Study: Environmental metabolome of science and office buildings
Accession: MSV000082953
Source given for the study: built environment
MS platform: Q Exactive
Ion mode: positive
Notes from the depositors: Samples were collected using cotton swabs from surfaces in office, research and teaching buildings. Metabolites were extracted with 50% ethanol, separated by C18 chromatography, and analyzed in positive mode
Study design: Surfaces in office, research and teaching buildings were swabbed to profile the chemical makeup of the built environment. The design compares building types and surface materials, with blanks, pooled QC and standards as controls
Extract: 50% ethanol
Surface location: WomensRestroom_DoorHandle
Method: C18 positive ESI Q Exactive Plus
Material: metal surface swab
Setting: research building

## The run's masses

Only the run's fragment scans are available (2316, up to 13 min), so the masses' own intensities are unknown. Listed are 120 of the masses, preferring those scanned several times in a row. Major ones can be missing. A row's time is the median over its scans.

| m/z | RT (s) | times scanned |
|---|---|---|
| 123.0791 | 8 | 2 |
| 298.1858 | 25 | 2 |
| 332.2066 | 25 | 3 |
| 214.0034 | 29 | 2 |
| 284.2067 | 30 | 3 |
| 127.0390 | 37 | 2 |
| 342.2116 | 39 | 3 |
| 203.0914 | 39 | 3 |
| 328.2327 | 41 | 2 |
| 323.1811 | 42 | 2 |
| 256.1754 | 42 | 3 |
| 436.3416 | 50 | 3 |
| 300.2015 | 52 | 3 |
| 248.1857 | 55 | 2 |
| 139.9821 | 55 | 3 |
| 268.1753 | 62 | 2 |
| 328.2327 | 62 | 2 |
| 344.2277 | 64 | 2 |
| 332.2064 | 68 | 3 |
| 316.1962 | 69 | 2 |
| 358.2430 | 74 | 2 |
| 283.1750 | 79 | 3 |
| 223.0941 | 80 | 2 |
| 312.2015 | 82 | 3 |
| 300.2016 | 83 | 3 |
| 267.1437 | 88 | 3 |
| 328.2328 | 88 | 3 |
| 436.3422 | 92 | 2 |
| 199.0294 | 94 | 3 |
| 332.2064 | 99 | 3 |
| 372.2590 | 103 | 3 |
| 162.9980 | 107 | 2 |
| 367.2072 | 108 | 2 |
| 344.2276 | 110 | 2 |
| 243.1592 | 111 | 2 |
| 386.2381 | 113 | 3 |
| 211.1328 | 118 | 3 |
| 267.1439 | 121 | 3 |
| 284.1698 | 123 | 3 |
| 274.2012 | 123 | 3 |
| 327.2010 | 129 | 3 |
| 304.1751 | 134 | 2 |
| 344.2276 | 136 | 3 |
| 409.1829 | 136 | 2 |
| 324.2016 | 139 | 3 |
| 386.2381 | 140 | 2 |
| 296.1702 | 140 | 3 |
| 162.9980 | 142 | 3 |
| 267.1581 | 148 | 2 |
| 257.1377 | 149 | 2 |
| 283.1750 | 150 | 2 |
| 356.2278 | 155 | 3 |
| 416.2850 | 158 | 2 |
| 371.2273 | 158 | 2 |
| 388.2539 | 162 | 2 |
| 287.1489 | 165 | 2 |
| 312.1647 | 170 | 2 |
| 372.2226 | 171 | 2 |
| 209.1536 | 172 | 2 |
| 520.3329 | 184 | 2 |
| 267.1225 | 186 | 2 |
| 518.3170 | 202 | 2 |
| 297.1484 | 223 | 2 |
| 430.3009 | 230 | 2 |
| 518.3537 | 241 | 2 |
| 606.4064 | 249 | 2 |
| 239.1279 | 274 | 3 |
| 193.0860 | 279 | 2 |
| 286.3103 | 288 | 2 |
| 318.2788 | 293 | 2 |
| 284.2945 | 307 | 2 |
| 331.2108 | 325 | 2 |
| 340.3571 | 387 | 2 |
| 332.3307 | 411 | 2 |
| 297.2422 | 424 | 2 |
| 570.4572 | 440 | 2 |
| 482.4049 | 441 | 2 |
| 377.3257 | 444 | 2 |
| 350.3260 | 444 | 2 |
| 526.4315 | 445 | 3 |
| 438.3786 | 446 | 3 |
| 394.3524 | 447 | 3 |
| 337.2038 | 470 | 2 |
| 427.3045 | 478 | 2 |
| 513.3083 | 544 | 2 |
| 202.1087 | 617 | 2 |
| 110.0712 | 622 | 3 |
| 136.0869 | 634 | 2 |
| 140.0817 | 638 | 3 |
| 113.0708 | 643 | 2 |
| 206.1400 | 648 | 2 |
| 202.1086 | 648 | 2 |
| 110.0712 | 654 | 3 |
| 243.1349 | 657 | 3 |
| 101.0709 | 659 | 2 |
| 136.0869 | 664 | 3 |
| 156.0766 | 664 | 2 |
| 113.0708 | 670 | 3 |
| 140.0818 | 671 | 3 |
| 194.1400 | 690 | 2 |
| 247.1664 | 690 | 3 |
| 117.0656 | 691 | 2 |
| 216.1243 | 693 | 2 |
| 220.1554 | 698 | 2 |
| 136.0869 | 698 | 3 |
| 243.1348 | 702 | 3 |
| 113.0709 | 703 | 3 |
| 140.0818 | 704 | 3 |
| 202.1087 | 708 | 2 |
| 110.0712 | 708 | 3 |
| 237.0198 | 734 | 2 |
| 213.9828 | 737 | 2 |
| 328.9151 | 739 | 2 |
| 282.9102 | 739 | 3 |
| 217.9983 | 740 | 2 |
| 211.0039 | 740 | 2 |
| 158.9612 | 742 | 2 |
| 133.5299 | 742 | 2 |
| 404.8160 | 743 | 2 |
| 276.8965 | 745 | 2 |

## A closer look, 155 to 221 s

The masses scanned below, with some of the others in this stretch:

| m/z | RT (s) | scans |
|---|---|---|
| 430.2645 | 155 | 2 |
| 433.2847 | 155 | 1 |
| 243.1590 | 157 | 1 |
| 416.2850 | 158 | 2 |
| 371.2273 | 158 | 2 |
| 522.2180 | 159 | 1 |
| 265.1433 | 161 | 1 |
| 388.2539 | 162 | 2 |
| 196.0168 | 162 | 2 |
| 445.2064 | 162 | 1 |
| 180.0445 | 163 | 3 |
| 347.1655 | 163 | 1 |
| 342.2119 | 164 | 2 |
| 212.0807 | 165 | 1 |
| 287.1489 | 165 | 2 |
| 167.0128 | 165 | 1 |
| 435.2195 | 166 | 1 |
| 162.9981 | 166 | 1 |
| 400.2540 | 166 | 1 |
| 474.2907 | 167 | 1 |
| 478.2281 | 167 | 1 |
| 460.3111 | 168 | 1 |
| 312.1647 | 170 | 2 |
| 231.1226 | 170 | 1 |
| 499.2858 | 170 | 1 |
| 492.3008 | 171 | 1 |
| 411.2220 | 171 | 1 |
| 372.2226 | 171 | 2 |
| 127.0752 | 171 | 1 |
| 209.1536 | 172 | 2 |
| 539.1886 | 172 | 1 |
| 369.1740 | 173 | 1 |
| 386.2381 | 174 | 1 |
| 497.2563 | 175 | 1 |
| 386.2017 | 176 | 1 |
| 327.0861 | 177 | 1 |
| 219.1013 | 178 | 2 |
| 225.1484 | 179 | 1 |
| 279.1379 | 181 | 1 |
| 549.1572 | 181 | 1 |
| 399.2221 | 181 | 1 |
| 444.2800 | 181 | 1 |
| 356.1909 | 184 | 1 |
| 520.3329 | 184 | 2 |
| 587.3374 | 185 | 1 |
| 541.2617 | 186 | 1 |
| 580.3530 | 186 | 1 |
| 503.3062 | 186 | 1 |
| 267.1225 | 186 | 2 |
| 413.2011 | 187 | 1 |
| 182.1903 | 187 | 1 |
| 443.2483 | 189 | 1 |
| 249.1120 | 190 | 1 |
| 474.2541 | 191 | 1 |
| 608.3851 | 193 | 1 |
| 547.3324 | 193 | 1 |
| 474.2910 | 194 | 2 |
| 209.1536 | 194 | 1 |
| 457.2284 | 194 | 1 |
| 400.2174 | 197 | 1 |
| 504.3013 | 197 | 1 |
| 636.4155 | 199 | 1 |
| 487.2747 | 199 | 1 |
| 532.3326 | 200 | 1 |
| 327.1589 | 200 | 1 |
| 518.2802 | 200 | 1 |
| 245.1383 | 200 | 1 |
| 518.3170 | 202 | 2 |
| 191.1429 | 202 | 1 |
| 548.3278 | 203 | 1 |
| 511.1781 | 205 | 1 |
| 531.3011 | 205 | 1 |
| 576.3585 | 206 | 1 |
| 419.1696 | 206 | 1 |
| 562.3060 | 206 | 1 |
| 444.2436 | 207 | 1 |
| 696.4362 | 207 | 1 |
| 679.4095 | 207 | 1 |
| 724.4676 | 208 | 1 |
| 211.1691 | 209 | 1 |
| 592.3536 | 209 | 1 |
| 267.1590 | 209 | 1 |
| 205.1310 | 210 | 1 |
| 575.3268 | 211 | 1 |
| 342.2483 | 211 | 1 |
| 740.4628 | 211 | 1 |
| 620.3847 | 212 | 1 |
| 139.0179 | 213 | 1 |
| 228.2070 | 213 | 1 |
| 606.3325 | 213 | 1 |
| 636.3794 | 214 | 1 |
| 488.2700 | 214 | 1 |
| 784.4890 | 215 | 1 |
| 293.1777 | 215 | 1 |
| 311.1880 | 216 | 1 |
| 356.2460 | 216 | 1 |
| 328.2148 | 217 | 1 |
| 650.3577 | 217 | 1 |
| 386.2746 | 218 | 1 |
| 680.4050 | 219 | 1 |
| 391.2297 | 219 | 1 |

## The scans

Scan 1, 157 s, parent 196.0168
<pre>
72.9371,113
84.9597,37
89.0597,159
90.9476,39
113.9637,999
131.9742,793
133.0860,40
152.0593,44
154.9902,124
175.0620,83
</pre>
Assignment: Reads as iron adduct ion (FeC6H10N3O+).

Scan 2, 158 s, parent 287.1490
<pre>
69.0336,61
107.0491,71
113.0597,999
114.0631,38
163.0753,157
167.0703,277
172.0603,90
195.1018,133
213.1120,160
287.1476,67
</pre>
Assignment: [M+H]+ of C14H22O6; best candidate, uncertain: C=C(C)C(=O)OCCOCCOCCOC(=O)C(=C)C.
Annotated peaks: 69.0336 = C4H5O+ | 107.0491 = C7H7O+ | 113.0597 = C6H9O2+ | 167.0703 = C9H11O3+ | 195.1018 = C11H15O3+ | 213.1120 = C11H17O4+ | 287.1476 = C14H23O6+ (precursor)
Ranked candidates for C14H22O6 [M+H]+: 53% C=C(C)C(=O)OCCOCCOCCOC(=O)C(=C)C | 3% 8-[2-(2-methylprop-2-enoyloxy)ethoxy]-8-oxooctanoic acid, C=C(C)C(=O)OCCOC(=O)CCCCCCC(=O)O | 44% other

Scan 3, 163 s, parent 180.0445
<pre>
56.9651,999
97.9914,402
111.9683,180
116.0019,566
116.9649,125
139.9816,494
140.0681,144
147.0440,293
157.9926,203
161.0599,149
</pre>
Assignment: Unknown.

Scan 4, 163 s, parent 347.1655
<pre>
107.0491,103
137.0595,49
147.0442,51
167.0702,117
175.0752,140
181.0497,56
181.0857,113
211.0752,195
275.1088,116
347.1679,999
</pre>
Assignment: Candidate ion formulas, none certain: C20H24FO4+, score 0.47. Fragments with one fitting formula: 107.0491 C7H7O+.

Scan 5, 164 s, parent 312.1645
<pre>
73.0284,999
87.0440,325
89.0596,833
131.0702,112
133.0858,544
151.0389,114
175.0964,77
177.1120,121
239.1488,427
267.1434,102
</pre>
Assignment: C12H26NO8+; most likely C12H22O8 as [M+NH4]+. No structure assigned. Class: Carboxylic acids and derivatives.
Annotated peaks: 73.0284 = C3H5O2+ | 87.0440 = C4H7O2+ | 89.0596 = C4H9O2+ | 131.0702 = C6H11O3+ | 151.0389 = C8H7O3+ | 175.0964 = C8H15O4+ | 239.1488 = C10H23O6+ | 267.1434 = C11H23O7+
Ranked candidates for C12H22O8 [M+NH4]+: 18% O=COCCOCCOCCOCCOCCOC=O (in silico) | 82% other

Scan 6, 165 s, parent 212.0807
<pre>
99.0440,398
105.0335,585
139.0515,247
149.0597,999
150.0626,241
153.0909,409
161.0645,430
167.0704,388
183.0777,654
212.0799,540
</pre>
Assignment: Fragments with one fitting formula: 167.0704 C9H11O3+.

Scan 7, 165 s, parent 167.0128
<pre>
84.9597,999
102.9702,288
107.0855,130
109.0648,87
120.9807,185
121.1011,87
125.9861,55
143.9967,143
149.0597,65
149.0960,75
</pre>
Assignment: Likely inorganic or metal-containing ion.

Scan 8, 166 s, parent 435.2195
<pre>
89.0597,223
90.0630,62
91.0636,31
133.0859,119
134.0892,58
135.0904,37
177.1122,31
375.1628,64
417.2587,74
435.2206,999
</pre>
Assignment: [M+Na]+ of C18H36O10; best candidate, uncertain: CCOC(=O)COCCOCCOCCOCCOCCOCCOCCO. This ion alone may not settle the call.
Annotated peaks: 89.0597 = C4H9O2+ | 375.1628 = C15H28NaO9+ | 435.2206 = C18H36NaO10+ (precursor)

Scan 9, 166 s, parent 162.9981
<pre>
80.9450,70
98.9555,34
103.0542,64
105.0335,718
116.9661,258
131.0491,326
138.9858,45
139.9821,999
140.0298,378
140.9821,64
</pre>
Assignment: Likely inorganic or metal-containing ion. This scan alone may not settle the call.

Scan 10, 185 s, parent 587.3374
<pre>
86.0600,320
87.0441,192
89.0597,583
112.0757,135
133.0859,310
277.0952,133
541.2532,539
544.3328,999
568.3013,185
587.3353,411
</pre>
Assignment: Mass differences fit HNCO to 544.3328. Fragments with one fitting formula: 112.0757 C6H10NO+, 89.0597 C4H9O2+, 87.0441 C4H7O2+, 86.0600 C4H8NO+.

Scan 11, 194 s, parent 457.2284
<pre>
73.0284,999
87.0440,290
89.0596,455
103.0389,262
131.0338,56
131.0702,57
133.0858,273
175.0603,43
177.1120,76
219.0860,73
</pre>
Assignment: Best ion formula, uncertain: C19H37O12+. This ion alone may not settle the call.
Annotated peaks: 73.0284 = C3H5O2+ | 87.0440 = C4H7O2+ | 89.0596 = C4H9O2+ | 103.0389 = C4H7O3+ | 131.0338 = C5H7O4+ | 131.0702 = C6H11O3+ | 175.0603 = C7H11O5+ | 219.0860 = C9H15O6+

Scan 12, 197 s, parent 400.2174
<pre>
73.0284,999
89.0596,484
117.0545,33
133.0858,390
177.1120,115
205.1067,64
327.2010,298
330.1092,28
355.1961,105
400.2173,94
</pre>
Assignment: Best ion formula, uncertain: C16H34NO10+.
Annotated peaks: 73.0284 = C3H5O2+ | 89.0596 = C4H9O2+ | 205.1067 = C9H17O5+ | 327.2010 = C14H31O8+ | 355.1961 = C15H31O9+ | 400.2173 = C16H34NO10+ (precursor)
Ranked candidates for C16H30O10 [M+NH4]+: 38% O=C(O)CCOCCOCCOCCOCCOCCOCCC(=O)O | 3% O=COCCOCCOCCOCCOCCOCCOCCOC=O (in silico) | 59% other

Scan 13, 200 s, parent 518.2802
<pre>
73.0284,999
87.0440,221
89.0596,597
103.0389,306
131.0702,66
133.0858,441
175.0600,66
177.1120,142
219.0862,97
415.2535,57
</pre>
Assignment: C21H44NO13+; most likely C21H40O13 as [M+NH4]+. No structure assigned. Class: Carboxylic acids and derivatives.
Annotated peaks: 73.0284 = C3H5O2+ | 87.0440 = C4H7O2+ | 89.0596 = C4H9O2+ | 103.0389 = C4H7O3+ | 131.0702 = C6H11O3+ | 175.0600 = C7H11O5+ | 219.0862 = C9H15O6+ | 415.2535 = C18H39O10+
Ranked candidates for C21H40O13 [M+NH4]+: 12% O=COCCOCCOCCOCCOCCOCCOCCOCCOCCOCC(=O)O (in silico) | 5% COC(=O)COCCOCCOCCOCCOCCOCCOCCOCCOCC(=O)O | 83% other

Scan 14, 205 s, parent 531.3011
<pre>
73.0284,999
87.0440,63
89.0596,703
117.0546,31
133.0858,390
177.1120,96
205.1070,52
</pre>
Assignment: Best ion formula, uncertain: C23H47O13+.
Annotated peaks: 73.0284 = C3H5O2+ | 87.0440 = C4H7O2+ | 89.0596 = C4H9O2+ | 205.1070 = C9H17O5+
Ranked candidates for C23H46O13 [M+H]+: 11% O=C(O)CCOCCOCCOCCOCCOCCOCCOCCOCCOCCOCCO | 7% O=COCCOCCOCCOCCOCCOCCOCCOCCOCCOCCOCCO (in silico) | 6% COC(=O)COCCOCCOCCOCCOCCOCCOCCOCCOCCOCCO | 76% other

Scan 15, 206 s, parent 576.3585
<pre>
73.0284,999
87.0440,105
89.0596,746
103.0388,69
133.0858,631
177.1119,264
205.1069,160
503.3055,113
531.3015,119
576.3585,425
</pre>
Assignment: Best ion formula, uncertain: C25H54NO13+.
Annotated peaks: 73.0284 = C3H5O2+ | 87.0440 = C4H7O2+ | 89.0596 = C4H9O2+ | 103.0388 = C4H7O3+ | 205.1069 = C9H17O5+ | 503.3055 = C22H47O12+ | 531.3015 = C23H47O13+ | 576.3585 = C25H54NO13+ (precursor)
Ranked candidates for C25H50O13 [M+NH4]+: 24% CCOC(=O)CCOCCOCCOCCOCCOCCOCCOCCOCCOCCOCCO | 17% OCCOCCOCCOCCOCCOCCOCCOCCOCCOCCOCCOCC1CO1 | 59% other

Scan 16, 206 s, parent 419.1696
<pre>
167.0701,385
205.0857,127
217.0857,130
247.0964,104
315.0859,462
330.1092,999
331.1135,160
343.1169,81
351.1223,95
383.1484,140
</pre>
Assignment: [M+H]+ of C22H26O8; probably syringaresinol, COc1cc(C2OCC3C(c4cc(OC)c(O)c(OC)c4)OCC23)cc(OC)c1O or a near isomer.
Annotated peaks: 167.0701 = C9H11O3+ | 205.0857 = C12H13O3+ | 217.0857 = C13H13O3+ | 247.0964 = C14H15O4+ | 315.0859 = C17H15O6+ | 330.1092 = C18H18O6+• | 343.1169 = C19H19O6+ | 351.1223 = C21H19O5+ | 383.1484 = C22H23O6+
Ranked candidates for C22H26O8 [M+H]+: 43% syringaresinol, COc1cc(C2OCC3C(c4cc(OC)c(O)c(OC)c4)OCC23)cc(OC)c1O | 57% other

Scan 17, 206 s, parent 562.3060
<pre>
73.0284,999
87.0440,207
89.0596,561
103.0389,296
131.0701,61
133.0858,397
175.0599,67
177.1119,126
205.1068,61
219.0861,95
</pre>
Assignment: C23H48NO14+; most likely C23H44O14 as [M+NH4]+. No structure assigned.
Annotated peaks: 73.0284 = C3H5O2+ | 87.0440 = C4H7O2+ | 89.0596 = C4H9O2+ | 103.0389 = C4H7O3+ | 131.0701 = C6H11O3+ | 175.0599 = C7H11O5+ | 205.1068 = C9H17O5+ | 219.0861 = C9H15O6+
Ranked candidates for C23H44O14 [M+NH4]+: 15% O=COCCOCCOCCOCCOCCOCCOCCOCCOCCOCCOCC(=O)O (in silico) | 6% COC(=O)COCCOCCOCCOCCOCCOCCOCCOCCOCCOCC(=O)O | 79% other

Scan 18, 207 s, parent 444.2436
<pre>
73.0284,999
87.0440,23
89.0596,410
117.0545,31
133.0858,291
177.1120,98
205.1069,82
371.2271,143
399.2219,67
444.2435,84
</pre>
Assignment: C18H38NO11+; most likely C18H34O11 as [M+NH4]+. No structure assigned. Class: Carboxylic acids and derivatives.
Annotated peaks: 73.0284 = C3H5O2+ | 89.0596 = C4H9O2+ | 205.1069 = C9H17O5+ | 371.2271 = C16H35O9+ | 399.2219 = C17H35O10+ | 444.2435 = C18H38NO11+ (precursor)
Ranked candidates for C18H34O11 [M+NH4]+: 15% O=C(O)CCOCCOCCOCCOCCOCCOCCOCCC(=O)O | 14% O=COCCOCCOCCOCCOCCOCCOCCOCCOC=O (in silico) | 71% other

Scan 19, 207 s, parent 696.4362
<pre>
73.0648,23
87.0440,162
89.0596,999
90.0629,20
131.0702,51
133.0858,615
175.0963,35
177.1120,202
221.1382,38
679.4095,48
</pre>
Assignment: [M+NH4]+ of C30H62O16, probably HO-PEG15-OH, OCCOCCOCCOCCOCCOCCOCCOCCOCCOCCOCCOCCOCCOCCOCCO. Class: Organooxygen compounds.
Annotated peaks: 87.0440 = C4H7O2+ | 89.0596 = C4H9O2+ (*CCOCCO) | 131.0702 = C6H11O3+ | 679.4095 = C30H63O16+
Ranked candidates for C30H62O16 [M+NH4]+: 89% HO-PEG15-OH, OCCOCCOCCOCCOCCOCCOCCOCCOCCOCCOCCOCCOCCOCCOCCO | 11% other

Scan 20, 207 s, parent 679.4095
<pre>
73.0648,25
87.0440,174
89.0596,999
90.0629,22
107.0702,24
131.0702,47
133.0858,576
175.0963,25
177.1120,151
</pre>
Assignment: Appears at about the same time as scan 19, and the two masses fit one molecule, C30H62O16, as [M+NH4]+ there and [M+H]+ here. [M+H]+ of C30H62O16, probably HO-PEG15-OH, OCCOCCOCCOCCOCCOCCOCCOCCOCCOCCOCCOCCOCCOCCOCCO. Class: Organooxygen compounds.
Annotated peaks: 87.0440 = C4H7O2+ | 89.0596 = C4H9O2+ (*CCOCCO) | 131.0702 = C6H11O3+
Ranked candidates for C30H62O16 [M+H]+: 86% HO-PEG15-OH, OCCOCCOCCOCCOCCOCCOCCOCCOCCOCCOCCOCCOCCOCCOCCO | 14% other

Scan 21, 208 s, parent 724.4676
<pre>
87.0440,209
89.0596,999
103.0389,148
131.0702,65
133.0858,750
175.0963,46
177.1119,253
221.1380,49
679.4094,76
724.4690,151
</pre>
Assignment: Best ion formula, uncertain: C32H70NO16+.
Annotated peaks: 87.0440 = C4H7O2+ | 89.0596 = C4H9O2+ | 103.0389 = C4H7O3+ | 131.0702 = C6H11O3+ | 175.0963 = C8H15O4+ | 221.1380 = C10H21O5+ | 679.4094 = C30H63O16+ | 724.4690 = C32H70NO16+ (precursor)
Ranked candidates for C32H66O16 [M+NH4]+: 11% OCCOCCOCCOCCOCCOCCOCCOCCCCOCCOCCOCCOCCOCCOCCOCCO (in silico) | 4% CCOCCOCCOCCOCCOCCOCCOCCOCCOCCOCCOCCOCCOCCOCCOCCO | 85% other

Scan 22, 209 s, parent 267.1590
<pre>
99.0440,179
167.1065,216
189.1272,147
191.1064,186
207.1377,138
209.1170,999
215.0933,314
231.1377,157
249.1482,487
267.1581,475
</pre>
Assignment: C15H23O4+; most likely C15H22O4 as [M+H]+. No structure assigned.
Annotated peaks: 99.0440 = C5H7O2+ | 167.1065 = C10H15O2+ | 189.1272 = C13H17O+ | 191.1064 = C12H15O2+ | 207.1377 = C13H19O2+ | 209.1170 = C12H17O3+ | 231.1377 = C15H19O2+ | 249.1482 = C15H21O3+ | 267.1581 = C15H23O4+ (precursor)

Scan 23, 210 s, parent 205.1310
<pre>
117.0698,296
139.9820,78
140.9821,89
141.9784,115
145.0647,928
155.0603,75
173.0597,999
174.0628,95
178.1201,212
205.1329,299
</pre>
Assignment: Best ion formula, uncertain: C10H18N2NaO+. This scan alone may not settle the call. Much of the strong signal is not assigned to this ion.

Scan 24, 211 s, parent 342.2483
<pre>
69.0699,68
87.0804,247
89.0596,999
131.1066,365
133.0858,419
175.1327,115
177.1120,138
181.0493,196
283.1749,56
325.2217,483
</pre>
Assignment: [M+NH4]+ of C15H32O7; best candidate, uncertain: CCCOCCOCCOCCOCCOCCOCCO.
Annotated peaks: 69.0699 = C5H9+ | 87.0804 = C5H11O+ | 89.0596 = C4H9O2+ | 131.1066 = C7H15O2+ | 175.1327 = C9H19O3+ | 283.1749 = C12H27O7+ | 325.2217 = C15H33O7+
Ranked candidates for C15H32O7 [M+NH4]+: 63% CCCOCCOCCOCCOCCOCCOCCO | 37% other

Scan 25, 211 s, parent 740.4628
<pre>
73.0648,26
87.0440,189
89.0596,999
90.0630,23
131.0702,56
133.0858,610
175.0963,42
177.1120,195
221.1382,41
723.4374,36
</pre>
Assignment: [M+NH4]+ of C32H66O17, probably HO-PEG16-OH, OCCOCCOCCOCCOCCOCCOCCOCCOCCOCCOCCOCCOCCOCCOCCOCCO.
Annotated peaks: 87.0440 = C4H7O2+ | 89.0596 = C4H9O2+ (*CCOCCO) | 131.0702 = C6H11O3+ | 175.0963 = C8H15O4+ | 221.1382 = C10H21O5+ (*CCOCCOCCOCCOCCO)
Ranked candidates for C32H66O17 [M+NH4]+: 84% HO-PEG16-OH, OCCOCCOCCOCCOCCOCCOCCOCCOCCOCCOCCOCCOCCOCCOCCOCCO | 16% other

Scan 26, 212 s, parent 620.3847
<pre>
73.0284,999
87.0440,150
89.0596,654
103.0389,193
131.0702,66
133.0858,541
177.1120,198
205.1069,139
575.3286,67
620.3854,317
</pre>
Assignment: C27H58NO14+; most likely C27H54O14 as [M+NH4]+. No structure assigned.
Annotated peaks: 73.0284 = C3H5O2+ | 87.0440 = C4H7O2+ | 89.0596 = C4H9O2+ | 103.0389 = C4H7O3+ | 131.0702 = C6H11O3+ | 205.1069 = C9H17O5+ | 575.3286 = C25H51O14+ | 620.3854 = C27H58NO14+ (precursor)
Ranked candidates for C27H54O14 [M+NH4]+: 33% CCOC(=O)CCOCCOCCOCCOCCOCCOCCOCCOCCOCCOCCOCCO | 16% OCCOCCOCCOCCOCCOCCOCCOCCOCCOCCOCCOCCOCC1CO1 | 51% other

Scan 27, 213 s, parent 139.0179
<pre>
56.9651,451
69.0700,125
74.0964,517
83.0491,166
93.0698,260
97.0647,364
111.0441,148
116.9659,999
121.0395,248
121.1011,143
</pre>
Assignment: Unknown.

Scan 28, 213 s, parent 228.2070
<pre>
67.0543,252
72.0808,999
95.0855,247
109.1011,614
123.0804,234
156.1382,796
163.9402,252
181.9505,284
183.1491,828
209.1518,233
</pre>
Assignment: Best ion formula, uncertain: C12H26N3O+. This spectrum alone may not be enough to confirm it.
Annotated peaks: 67.0543 = C5H7+ | 72.0808 = C4H10N+ | 95.0855 = C7H11+ | 109.1011 = C8H13+ | 123.0804 = C8H11O+ | 156.1382 = C9H18NO+ | 183.1491 = C10H19N2O+

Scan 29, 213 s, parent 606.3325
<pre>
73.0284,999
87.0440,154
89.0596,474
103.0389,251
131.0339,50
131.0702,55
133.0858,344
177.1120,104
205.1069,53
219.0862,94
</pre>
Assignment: C25H52NO15+; most likely C25H48O15 as [M+NH4]+. No structure assigned. Class: Carboxylic acids and derivatives.
Annotated peaks: 73.0284 = C3H5O2+ | 87.0440 = C4H7O2+ | 89.0596 = C4H9O2+ | 103.0389 = C4H7O3+ | 131.0339 = C5H7O4+ | 131.0702 = C6H11O3+ | 205.1069 = C9H17O5+ | 219.0862 = C9H15O6+
Ranked candidates for C25H48O15 [M+NH4]+: 15% O=COCCOCCOCCOCCOCCOCCOCCOCCOCCOCCOCCOCC(=O)O (in silico) | 7% COC(=O)COCCOCCOCCOCCOCCOCCOCCOCCOCCOCCOCC(=O)O | 78% other

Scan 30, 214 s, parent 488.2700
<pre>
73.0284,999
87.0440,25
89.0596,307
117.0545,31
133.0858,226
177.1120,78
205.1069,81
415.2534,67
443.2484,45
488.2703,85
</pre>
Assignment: Best ion formula, uncertain: C20H42NO12+.
Annotated peaks: 73.0284 = C3H5O2+ | 89.0596 = C4H9O2+ | 205.1069 = C9H17O5+ | 415.2534 = C18H39O10+ | 443.2484 = C19H39O11+ | 488.2703 = C20H42NO12+ (precursor)
Ranked candidates for C20H38O12 [M+NH4]+: 12% O=COCCOCCOCCOCCOCCOCCOCCOCCOCCOC=O (in silico) | 7% O=C(O)CCOCCOCCOCCOCCOCCOCCOCCOCCC(=O)O | 81% other

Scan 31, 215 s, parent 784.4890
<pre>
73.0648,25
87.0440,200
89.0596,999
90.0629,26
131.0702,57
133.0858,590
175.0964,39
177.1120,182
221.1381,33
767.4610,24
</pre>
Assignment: [M+NH4]+ of C34H70O18, probably HO-PEG17-OH, OCCOCCOCCOCCOCCOCCOCCOCCOCCOCCOCCOCCOCCOCCOCCOCCOCCO. Class: Organooxygen compounds.
Annotated peaks: 87.0440 = C4H7O2+ | 89.0596 = C4H9O2+ (*CCOCCO) | 131.0702 = C6H11O3+
Ranked candidates for C34H70O18 [M+NH4]+: 87% HO-PEG17-OH, OCCOCCOCCOCCOCCOCCOCCOCCOCCOCCOCCOCCOCCOCCOCCOCCOCCO | 13% other

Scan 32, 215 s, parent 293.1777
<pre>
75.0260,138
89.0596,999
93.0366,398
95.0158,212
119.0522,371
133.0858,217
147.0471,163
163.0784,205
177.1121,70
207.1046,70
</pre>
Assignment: Candidate ion formulas, none certain: C14H29O4S+, score 0.82. If right, neutral C14H28O4S, [M+H]+. If C14H29O4S+: fragments: 207.1046 C9H19O3S+, 163.0784 C7H15O2S+, 147.0471 C6H11O2S+, 119.0522 C5H11OS+, 95.0158 C2H7O2S+, 93.0366 C3H9OS+, 75.0260 C3H7S+.

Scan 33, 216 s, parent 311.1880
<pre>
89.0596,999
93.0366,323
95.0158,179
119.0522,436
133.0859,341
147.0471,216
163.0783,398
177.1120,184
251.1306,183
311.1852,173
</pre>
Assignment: Candidate ion formulas, none certain: C14H31O5S+, score 0.15. Fragments with one fitting formula: 89.0596 C4H9O2+.

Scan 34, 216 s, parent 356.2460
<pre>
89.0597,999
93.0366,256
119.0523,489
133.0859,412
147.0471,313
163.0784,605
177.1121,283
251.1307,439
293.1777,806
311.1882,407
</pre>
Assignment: Mass differences fit C2H7N to 311.1882. Fragments with one fitting formula: 89.0597 C4H9O2+.

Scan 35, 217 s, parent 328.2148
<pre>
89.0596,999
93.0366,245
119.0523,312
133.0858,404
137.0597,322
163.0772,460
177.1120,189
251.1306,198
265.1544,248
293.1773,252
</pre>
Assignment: Mass differences fit H2O + NH3 to 293.1773. Fragments with one fitting formula: 89.0596 C4H9O2+.

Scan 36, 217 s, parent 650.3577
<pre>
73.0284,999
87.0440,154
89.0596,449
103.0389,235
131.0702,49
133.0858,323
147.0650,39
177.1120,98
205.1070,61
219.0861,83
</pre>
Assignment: C27H56NO16+; most likely C27H52O16 as [M+NH4]+. No structure assigned. Class: Carboxylic acids and derivatives.
Annotated peaks: 73.0284 = C3H5O2+ | 87.0440 = C4H7O2+ | 89.0596 = C4H9O2+ | 103.0389 = C4H7O3+ | 131.0702 = C6H11O3+ | 205.1070 = C9H17O5+ | 219.0861 = C9H15O6+
Ranked candidates for C27H52O16 [M+NH4]+: 15% COC(=O)COCCOCCOCCOCCOCCOCCOCCOCCOCCOCCOCCOCC(=O)O | 12% O=COCCOCCOCCOCCOCCOCCOCCOCCOCCOCCOCCOCCOCC(=O)O (in silico) | 73% other

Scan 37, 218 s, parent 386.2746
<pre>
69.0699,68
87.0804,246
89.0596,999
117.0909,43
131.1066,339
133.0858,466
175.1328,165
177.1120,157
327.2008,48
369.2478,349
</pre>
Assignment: [M+NH4]+ of C17H36O8; best candidate, uncertain: CCCOCCOCCOCCOCCOCCOCCOCCO.
Annotated peaks: 69.0699 = C5H9+ | 87.0804 = C5H11O+ | 89.0596 = C4H9O2+ | 117.0909 = C6H13O2+ | 131.1066 = C7H15O2+ | 175.1328 = C9H19O3+ | 327.2008 = C14H31O8+ | 369.2478 = C17H37O8+
Ranked candidates for C17H36O8 [M+NH4]+: 63% CCCOCCOCCOCCOCCOCCOCCOCCO | 6% CC(C)OCCOCCOCCOCCOCCOCCOCCO | 31% other

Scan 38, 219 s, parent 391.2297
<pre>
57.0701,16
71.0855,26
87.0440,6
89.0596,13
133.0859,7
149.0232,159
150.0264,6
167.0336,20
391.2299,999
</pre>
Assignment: Comes out with scan 37, and together they fit one molecule, C17H36O8, as [M+NH4]+ there and [M+Na]+ here. So this ion is probably C17H36NaO8+.

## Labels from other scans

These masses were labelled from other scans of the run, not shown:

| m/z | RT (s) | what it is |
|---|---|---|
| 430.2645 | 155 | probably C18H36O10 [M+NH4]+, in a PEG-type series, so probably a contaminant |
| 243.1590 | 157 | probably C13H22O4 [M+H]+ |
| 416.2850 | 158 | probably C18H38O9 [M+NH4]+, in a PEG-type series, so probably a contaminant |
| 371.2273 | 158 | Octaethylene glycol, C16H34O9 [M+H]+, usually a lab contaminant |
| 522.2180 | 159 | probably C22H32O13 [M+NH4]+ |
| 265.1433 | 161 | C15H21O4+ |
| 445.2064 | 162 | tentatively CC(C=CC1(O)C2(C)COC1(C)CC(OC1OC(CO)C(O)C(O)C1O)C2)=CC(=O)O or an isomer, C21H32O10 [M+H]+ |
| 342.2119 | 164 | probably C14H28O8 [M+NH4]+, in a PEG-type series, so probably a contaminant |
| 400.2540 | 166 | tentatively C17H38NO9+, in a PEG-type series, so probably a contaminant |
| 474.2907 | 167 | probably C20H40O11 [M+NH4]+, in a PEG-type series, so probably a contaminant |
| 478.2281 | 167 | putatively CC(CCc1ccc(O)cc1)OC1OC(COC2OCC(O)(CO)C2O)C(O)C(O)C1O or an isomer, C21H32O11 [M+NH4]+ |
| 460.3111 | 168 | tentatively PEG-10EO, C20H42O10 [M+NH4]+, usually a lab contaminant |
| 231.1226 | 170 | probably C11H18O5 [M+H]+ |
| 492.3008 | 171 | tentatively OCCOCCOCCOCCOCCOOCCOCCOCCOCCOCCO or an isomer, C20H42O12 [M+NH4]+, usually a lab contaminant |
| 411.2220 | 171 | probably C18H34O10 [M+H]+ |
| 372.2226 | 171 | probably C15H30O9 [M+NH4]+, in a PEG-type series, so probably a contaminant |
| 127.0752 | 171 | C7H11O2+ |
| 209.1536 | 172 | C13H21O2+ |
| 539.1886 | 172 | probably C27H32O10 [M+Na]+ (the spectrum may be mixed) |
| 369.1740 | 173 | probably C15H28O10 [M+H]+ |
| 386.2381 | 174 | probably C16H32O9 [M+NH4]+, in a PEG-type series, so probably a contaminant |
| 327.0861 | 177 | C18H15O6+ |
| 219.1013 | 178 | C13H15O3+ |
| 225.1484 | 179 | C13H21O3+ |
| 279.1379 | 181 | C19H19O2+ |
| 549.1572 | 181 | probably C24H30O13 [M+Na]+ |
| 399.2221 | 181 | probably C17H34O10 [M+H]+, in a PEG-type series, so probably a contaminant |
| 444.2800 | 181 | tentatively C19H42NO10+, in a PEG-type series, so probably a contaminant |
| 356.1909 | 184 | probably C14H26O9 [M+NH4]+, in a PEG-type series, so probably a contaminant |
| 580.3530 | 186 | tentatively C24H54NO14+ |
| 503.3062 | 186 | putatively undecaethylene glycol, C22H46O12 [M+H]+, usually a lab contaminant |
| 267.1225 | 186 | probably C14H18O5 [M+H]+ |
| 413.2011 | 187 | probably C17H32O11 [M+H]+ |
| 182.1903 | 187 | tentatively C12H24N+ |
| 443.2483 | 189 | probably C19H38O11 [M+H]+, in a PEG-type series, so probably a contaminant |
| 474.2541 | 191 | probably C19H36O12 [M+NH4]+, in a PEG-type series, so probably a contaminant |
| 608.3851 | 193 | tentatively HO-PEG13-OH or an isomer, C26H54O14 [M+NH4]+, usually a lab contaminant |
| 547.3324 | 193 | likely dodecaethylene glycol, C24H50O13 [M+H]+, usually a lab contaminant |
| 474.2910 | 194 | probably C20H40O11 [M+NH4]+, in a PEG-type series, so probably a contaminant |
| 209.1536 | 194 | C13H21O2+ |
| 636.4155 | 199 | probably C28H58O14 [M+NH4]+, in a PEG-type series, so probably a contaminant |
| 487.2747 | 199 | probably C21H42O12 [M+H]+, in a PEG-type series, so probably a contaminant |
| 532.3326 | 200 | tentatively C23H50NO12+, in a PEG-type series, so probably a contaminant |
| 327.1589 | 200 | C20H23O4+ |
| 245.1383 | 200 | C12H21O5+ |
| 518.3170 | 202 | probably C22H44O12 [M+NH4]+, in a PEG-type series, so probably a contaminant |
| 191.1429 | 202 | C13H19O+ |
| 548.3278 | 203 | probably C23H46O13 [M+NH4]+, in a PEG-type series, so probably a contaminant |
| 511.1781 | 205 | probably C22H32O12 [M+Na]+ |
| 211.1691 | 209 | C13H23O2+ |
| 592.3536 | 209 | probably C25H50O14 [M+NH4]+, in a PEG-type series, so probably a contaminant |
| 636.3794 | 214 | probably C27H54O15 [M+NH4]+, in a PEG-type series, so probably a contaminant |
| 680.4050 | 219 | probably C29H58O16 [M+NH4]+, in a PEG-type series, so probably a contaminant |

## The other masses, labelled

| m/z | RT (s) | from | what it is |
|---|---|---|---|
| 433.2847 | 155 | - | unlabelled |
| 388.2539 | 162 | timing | probably [M+NH4]+ of the molecule that gives 371.2273 (Octaethylene glycol), usually a lab contaminant |
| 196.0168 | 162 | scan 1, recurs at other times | probably an iron adduct ion (perhaps background, or a peak's tail) |
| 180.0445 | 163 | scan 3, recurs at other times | unlabelled (perhaps background, or a peak's tail) |
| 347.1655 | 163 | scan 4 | unlabelled |
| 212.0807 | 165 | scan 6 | unlabelled |
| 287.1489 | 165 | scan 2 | tentatively C=C(C)C(=O)OCCOCCOCCOC(=O)C(=C)C, C14H22O6 [M+H]+, usually a lab contaminant |
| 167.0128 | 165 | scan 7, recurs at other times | probably an inorganic or metal-containing ion (perhaps background, or a peak's tail) |
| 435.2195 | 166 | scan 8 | tentatively CCOC(=O)COCCOCCOCCOCCOCCOCCOCCO, C18H36O10 [M+Na]+, usually a lab contaminant |
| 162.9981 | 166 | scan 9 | probably an inorganic or metal-containing ion |
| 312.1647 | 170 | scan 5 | probably C12H22O8 [M+NH4]+, in a PEG-type series, so probably a contaminant |
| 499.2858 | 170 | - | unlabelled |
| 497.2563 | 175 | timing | probably [M+Na]+ of the molecule that gives 492.3008 (tentatively OCCOCCOCCOCCOCCOOCCOCCOCCOCCOCCO or an isomer), usually a lab contaminant |
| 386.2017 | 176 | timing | probably [M+NH4]+ of the molecule that gives 369.1740 (C15H28O10) |
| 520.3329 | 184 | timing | probably [M+NH4]+ of the molecule that gives 503.3062 (putatively undecaethylene glycol), usually a lab contaminant |
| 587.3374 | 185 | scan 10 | unlabelled |
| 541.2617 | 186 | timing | probably [M+K]+ of the molecule that gives 503.3062 (putatively undecaethylene glycol), usually a lab contaminant |
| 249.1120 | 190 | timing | probably [M+H-H2O]+ of the molecule that gives 267.1225 (C14H18O5) |
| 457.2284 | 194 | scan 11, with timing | probably [M+H]+ of the molecule that gives 474.2541 (C19H36O12), in a PEG-type series, so probably a contaminant |
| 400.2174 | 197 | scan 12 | tentatively C16H34NO10+, in a PEG-type series, so probably a contaminant |
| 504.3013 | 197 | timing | probably [M+NH4]+ of the molecule that gives 487.2747 (C21H42O12), in a PEG-type series, so probably a contaminant |
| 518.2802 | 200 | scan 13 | probably C21H40O13 [M+NH4]+, in a PEG-type series, so probably a contaminant |
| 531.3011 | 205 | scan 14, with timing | probably [M+H]+ of the molecule that gives 548.3278 (C23H46O13), in a PEG-type series, so probably a contaminant |
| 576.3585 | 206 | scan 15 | tentatively C25H54NO13+, in a PEG-type series, so probably a contaminant |
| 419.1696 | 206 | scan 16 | likely syringaresinol or an isomer, C22H26O8 [M+H]+ |
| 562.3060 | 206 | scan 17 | probably C23H44O14 [M+NH4]+, in a PEG-type series, so probably a contaminant |
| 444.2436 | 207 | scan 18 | probably C18H34O11 [M+NH4]+, in a PEG-type series, so probably a contaminant |
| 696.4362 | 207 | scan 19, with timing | probably [M+NH4]+ of the molecule that gives 679.4095 (likely HO-PEG15-OH), usually a lab contaminant |
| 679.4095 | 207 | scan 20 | likely HO-PEG15-OH, C30H62O16 [M+H]+, usually a lab contaminant |
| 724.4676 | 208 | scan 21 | tentatively C32H70NO16+, in a PEG-type series, so probably a contaminant |
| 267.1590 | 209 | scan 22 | probably C15H22O4 [M+H]+ |
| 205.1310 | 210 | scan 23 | tentatively C10H18N2NaO+ (the spectrum may be mixed) |
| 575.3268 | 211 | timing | probably [M+H]+ of the molecule that gives 592.3536 (C25H50O14), in a PEG-type series, so probably a contaminant |
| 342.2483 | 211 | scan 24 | tentatively CCCOCCOCCOCCOCCOCCOCCO, C15H32O7 [M+NH4]+, usually a lab contaminant |
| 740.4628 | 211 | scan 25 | likely HO-PEG16-OH, C32H66O17 [M+NH4]+, usually a lab contaminant |
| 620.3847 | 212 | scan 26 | probably C27H54O14 [M+NH4]+, in a PEG-type series, so probably a contaminant |
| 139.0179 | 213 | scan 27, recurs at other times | unlabelled (perhaps background, or a peak's tail) |
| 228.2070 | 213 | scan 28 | tentatively C12H26N3O+ |
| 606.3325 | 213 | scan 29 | probably C25H48O15 [M+NH4]+, in a PEG-type series, so probably a contaminant |
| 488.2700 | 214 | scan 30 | tentatively C20H42NO12+, in a PEG-type series, so probably a contaminant |
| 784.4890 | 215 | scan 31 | likely HO-PEG17-OH, C34H70O18 [M+NH4]+, usually a lab contaminant |
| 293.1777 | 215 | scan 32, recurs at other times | unlabelled (perhaps background, or a peak's tail) |
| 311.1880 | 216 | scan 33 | unlabelled |
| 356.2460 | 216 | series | likely an ethoxylated polymer, in a series 44.026 Da apart in neutral mass |
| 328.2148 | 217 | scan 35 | unlabelled |
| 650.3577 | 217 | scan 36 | probably C27H52O16 [M+NH4]+, in a PEG-type series, so probably a contaminant |
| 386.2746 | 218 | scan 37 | tentatively CCCOCCOCCOCCOCCOCCOCCOCCO, C17H36O8 [M+NH4]+, usually a lab contaminant |
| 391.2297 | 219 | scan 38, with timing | probably [M+Na]+ of the molecule that gives 386.2746 (tentatively CCCOCCOCCOCCOCCOCCOCCOCCO), usually a lab contaminant |

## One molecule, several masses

- At 158 s, 2 masses probably come from one molecule, Octaethylene glycol (C16H34O9), usually a lab contaminant: 371.2273 [M+H]+ and 388.2539 [M+NH4]+.
- At 171 s, 2 masses probably come from one molecule, tentatively OCCOCCOCCOCCOCCOOCCOCCOCCOCCOCCO or an isomer (C20H42O12), usually a lab contaminant: 492.3008 [M+NH4]+ and 497.2563 [M+Na]+.
- At 173 s, 2 masses probably come from one molecule, C15H28O10: 369.1740 [M+H]+ and 386.2017 [M+NH4]+.
- At 186 s, 3 masses probably come from one molecule, putatively undecaethylene glycol (C22H46O12), usually a lab contaminant: 503.3062 [M+H]+, 520.3329 [M+NH4]+ and 541.2617 [M+K]+.
- At 186 s, 2 masses probably come from one molecule, C14H18O5: 267.1225 [M+H]+ and 249.1120 [M+H-H2O]+.
- At 191 s, 2 masses probably come from one molecule, C19H36O12, in a PEG-type series, so probably a contaminant: 474.2541 [M+NH4]+ and 457.2284 [M+H]+.
- At 199 s, 2 masses probably come from one molecule, C21H42O12, in a PEG-type series, so probably a contaminant: 487.2747 [M+H]+ and 504.3013 [M+NH4]+.
- At 203 s, 2 masses probably come from one molecule, C23H46O13, in a PEG-type series, so probably a contaminant: 548.3278 [M+NH4]+ and 531.3011 [M+H]+.
- At 207 s, 2 masses probably come from one molecule, likely HO-PEG15-OH (C30H62O16), usually a lab contaminant: 679.4095 [M+H]+ and 696.4362 [M+NH4]+.
- At 209 s, 2 masses probably come from one molecule, C25H50O14, in a PEG-type series, so probably a contaminant: 592.3536 [M+NH4]+ and 575.3268 [M+H]+.
- At 218 s, 2 masses probably come from one molecule, tentatively CCCOCCOCCOCCOCCOCCOCCOCCO (C17H36O8), usually a lab contaminant: 386.2746 [M+NH4]+ and 391.2297 [M+Na]+.